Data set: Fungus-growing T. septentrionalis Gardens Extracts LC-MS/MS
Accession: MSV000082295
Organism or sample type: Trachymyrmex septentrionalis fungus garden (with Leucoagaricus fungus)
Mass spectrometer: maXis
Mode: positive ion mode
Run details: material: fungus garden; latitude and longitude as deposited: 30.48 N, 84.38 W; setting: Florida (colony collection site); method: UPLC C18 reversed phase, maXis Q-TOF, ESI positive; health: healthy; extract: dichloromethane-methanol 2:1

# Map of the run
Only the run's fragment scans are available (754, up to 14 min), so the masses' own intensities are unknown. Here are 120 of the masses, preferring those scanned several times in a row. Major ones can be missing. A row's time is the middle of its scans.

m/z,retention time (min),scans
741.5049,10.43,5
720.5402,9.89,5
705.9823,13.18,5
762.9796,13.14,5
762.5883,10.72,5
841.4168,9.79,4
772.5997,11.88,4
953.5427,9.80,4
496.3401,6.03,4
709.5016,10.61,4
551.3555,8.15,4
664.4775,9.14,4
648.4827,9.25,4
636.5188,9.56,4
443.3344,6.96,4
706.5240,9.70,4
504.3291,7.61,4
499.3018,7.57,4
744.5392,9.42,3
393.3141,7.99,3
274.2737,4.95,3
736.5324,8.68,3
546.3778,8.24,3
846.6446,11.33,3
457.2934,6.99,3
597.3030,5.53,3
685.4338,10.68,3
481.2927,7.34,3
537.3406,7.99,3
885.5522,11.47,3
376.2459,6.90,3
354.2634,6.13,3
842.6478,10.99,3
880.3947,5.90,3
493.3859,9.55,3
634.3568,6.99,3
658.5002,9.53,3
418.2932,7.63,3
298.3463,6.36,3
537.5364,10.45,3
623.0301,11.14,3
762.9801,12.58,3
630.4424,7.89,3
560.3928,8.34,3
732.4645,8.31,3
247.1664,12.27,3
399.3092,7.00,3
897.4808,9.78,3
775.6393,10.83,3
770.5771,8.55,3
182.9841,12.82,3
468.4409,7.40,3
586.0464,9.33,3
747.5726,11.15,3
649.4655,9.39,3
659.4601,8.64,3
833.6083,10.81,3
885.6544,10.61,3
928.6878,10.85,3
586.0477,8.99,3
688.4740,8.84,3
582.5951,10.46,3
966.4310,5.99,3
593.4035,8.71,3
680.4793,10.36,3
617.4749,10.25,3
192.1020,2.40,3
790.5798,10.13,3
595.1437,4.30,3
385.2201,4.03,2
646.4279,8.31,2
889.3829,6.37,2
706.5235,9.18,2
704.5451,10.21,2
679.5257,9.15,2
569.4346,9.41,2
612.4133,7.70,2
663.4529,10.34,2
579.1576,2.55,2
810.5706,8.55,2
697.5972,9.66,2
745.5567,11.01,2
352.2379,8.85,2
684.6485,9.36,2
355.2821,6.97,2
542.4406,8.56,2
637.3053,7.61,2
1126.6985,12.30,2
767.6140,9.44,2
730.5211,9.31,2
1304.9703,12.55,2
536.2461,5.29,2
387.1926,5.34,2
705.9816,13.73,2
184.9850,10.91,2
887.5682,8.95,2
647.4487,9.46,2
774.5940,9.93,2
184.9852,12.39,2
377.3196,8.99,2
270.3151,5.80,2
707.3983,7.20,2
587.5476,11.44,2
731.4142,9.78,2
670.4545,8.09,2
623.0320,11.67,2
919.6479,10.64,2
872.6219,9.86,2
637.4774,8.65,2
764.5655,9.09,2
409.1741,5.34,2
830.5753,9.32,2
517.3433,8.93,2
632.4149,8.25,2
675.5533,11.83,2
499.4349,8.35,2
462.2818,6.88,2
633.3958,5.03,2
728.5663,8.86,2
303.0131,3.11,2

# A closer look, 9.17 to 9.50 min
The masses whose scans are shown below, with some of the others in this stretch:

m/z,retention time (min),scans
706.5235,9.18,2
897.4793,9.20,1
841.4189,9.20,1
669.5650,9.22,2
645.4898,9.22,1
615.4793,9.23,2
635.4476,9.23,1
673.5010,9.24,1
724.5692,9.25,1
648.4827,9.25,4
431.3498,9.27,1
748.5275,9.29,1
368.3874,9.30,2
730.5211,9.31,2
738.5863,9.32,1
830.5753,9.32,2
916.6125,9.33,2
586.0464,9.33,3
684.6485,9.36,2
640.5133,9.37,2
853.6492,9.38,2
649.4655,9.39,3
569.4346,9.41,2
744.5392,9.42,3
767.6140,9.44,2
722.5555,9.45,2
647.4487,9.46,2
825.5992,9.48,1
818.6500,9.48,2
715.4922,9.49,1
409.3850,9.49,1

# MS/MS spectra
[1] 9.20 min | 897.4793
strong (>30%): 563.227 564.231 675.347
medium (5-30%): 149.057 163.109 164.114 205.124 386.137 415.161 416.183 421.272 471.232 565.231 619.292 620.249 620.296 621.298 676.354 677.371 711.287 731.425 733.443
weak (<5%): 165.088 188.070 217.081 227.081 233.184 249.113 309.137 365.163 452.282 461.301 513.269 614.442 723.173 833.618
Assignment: Tentative composition C53H69O12+. Confidence 0.57.
Possible structures for C53H68O12 [M+H]+ (probability):
  CC(C)(C)c1cc(CCC(=O)OCC(COC(=O)CCc2ccc(O)cc2)(COC(=O)CCc2ccc(O)cc2)COC(=O)CCc2cc(C(C)(C)C)c(O)c(C(C)(C)C)c2)ccc1O (in silico): 0.14
  something else: 0.86
Peaks:
  205.124: C13H17O2+
  249.113: C14H17O4+
  365.163: C19H25O7+
  415.161: C19H27O10+
  421.272: C28H37O3+
  471.232: C34H31O2+
  513.269: C26H41O10+
  563.227: C32H35O9+
  619.292: C36H43O9+
  620.296: C36H44O9+•
  677.371: C40H53O9+
  733.443: C48H61O6+

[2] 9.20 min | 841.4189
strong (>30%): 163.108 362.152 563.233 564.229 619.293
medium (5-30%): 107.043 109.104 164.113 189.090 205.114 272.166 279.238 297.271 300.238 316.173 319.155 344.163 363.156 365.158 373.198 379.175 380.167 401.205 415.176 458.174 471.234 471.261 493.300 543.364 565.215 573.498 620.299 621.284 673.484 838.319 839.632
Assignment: Tentative composition C49H61O12+. A better scan would help confirm this.

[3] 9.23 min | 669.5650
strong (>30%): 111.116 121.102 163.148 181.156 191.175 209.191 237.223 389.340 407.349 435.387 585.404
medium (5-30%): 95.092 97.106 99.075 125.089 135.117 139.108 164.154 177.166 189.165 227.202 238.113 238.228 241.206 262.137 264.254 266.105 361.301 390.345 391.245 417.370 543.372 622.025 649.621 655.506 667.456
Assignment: Tentative composition C40H77O7+. Much of the strong signal is not assigned to this ion.

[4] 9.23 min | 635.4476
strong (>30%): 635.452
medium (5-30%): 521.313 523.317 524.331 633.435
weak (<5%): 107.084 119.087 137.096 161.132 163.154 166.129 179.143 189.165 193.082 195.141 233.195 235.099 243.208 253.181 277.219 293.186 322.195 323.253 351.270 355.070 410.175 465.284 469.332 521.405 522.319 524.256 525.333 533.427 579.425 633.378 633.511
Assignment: Fragments with one fitting formula: 161.132 C12H17+, 119.087 C9H11+. Formula: undetermined. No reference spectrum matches.

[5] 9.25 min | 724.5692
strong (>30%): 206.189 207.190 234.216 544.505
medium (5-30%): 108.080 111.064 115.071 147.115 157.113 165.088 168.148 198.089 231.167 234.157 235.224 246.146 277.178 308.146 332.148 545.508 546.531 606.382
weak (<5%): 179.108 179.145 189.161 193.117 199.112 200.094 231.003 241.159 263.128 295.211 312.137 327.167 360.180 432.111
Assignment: Probably HexCer 36:3;O2, C42H77NO8, as [M+H]+. Confidence 0.74.
Peaks:
  108.080: C7H10N+
  179.108: C11H15O2+
  199.112: C14H15O+
  206.189: C14H24N+
  241.159: C17H21O+
  263.128: C15H19O4+
  277.178: C17H25O3+
  295.211: C14H31O6+
  332.148: C18H22NO5+
  360.180: C20H26NO5+

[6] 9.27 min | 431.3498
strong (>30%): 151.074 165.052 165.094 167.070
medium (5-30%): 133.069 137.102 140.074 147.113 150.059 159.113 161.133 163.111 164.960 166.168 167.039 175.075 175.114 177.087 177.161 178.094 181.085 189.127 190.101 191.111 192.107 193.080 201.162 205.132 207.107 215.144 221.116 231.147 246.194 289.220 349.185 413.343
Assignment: Tentative composition C28H47O3+. Much of the strong signal is not assigned to this ion.

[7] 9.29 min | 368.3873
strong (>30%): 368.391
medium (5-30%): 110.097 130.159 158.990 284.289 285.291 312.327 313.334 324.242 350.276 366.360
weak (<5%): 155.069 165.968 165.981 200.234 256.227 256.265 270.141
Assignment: Tentative composition C24H50NO+. Confidence 0.68.
Possible structures for C24H49NO [M+H]+ (probability):
  N,N-dibutylhexadecanamide, CCCCCCCCCCCCCCCC(=O)N(CCCC)CCCC: 0.10
  something else: 0.90
Peaks:
  110.097: C7H12N+
  130.159: C8H20N+
  256.265: C16H34NO+
  312.327: C20H42NO+ (C4H8 lost)
  368.391: precursor

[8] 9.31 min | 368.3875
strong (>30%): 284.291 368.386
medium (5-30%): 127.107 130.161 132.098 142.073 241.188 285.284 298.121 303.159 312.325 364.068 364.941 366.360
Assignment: Tentative composition C24H50NO+. A better scan would help confirm this.

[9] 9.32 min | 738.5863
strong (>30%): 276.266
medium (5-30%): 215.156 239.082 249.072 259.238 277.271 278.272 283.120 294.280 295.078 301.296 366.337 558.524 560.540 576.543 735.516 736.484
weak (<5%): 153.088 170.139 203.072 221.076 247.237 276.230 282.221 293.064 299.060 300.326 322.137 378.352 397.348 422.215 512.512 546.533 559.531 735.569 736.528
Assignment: Ion formula C43H80NO8+; adduct and structure open.

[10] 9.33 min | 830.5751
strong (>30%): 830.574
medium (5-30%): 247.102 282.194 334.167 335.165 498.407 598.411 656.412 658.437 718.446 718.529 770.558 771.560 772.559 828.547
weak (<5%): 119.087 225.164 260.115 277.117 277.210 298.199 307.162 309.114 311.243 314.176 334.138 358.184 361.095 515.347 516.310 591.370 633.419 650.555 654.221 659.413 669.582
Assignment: Neutral losses: C2H4O2 to 770.558. Fragments with one fitting formula: 119.087 C9H11+. Formula: undetermined. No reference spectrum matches.

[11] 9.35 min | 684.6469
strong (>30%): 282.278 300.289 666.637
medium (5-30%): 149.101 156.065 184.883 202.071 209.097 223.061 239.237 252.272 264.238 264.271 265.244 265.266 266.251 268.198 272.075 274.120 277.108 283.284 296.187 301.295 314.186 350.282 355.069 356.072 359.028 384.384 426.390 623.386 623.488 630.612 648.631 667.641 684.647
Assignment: Probably Cer 42:0;O4, C42H85NO5, as [M+H]+. Confidence 0.74.
Peaks:
  156.065: C7H10NO3+
  239.237: C16H31O+
  282.278: C18H36NO+
  300.289: C18H38NO2+
  384.384: C24H50NO2+
  648.631: C42H82NO3+ (2 H2O lost)
  666.637: C42H84NO4+ (H2O lost)
  684.647: precursor

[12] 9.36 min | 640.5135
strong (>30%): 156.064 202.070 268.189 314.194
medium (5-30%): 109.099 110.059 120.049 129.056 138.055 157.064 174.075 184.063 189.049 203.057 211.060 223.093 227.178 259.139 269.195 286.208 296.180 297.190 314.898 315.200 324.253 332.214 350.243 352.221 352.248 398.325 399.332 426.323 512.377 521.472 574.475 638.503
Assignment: Tentative composition C37H70NO7+. Confidence 0.85.
Peaks:
  174.075: C7H12NO4+
  202.070: C8H12NO5+
  203.057: C8H11O6+
  211.060: C10H11O5+
  227.178: C17H23+
  268.189: C15H26NO3+
  297.190: C13H29O7+
  324.253: C19H34NO3+
  352.248: C20H34NO4+
  398.325: C23H44NO4+
  426.323: C24H44NO5+

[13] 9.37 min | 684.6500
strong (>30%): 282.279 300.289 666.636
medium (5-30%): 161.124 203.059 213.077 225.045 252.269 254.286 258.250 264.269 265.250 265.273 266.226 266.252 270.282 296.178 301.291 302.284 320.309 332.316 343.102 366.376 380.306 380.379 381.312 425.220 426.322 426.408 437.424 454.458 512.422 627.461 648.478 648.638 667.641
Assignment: Probably Cer 42:0;O4, C42H85NO5, as [M+H]+. Confidence 0.74.
Peaks:
  252.269: C17H34N+
  254.286: C17H36N+
  264.269: C18H34N+
  282.279: C18H36NO+
  300.289: C18H38NO2+
  302.284: C21H36N+
  332.316: C19H42NO3+
  666.636: C42H84NO4+ (H2O lost)

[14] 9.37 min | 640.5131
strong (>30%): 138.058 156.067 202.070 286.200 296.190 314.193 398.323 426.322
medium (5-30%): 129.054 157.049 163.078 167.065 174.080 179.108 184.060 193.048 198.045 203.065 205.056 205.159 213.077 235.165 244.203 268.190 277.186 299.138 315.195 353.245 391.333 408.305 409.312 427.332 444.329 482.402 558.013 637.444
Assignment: Tentative composition C37H70NO7+.

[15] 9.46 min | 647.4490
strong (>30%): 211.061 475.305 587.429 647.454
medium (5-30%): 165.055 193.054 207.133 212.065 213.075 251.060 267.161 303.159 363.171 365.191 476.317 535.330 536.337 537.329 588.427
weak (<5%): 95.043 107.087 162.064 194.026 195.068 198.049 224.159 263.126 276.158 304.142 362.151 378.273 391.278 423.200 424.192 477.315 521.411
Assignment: Neutral losses: C2H4O2 to 587.429. Formula: undetermined. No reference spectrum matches.

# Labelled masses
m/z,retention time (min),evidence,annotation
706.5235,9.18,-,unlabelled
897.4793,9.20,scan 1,tentatively C53H69O12+
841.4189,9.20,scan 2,tentatively C49H61O12+
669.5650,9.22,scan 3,tentatively C40H77O7+ (the spectrum may be mixed)
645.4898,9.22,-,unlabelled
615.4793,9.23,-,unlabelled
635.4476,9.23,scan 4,unlabelled
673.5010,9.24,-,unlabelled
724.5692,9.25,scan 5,"likely HexCer 36:3;O2, C42H77NO8 [M+H]+"
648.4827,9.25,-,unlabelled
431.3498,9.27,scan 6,tentatively C28H47O3+ (the spectrum may be mixed)
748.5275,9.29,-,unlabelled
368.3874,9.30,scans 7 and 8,tentatively C24H50NO+
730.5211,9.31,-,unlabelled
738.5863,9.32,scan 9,probably C43H80NO8+
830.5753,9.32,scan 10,unlabelled
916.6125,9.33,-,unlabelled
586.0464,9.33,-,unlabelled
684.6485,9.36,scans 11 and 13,"likely Cer 42:0;O4, C42H85NO5 [M+H]+"
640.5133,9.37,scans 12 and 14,tentatively C37H70NO7+
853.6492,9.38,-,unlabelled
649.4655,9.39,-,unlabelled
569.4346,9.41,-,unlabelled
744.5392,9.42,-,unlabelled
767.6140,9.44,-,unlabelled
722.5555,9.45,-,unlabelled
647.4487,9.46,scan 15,unlabelled
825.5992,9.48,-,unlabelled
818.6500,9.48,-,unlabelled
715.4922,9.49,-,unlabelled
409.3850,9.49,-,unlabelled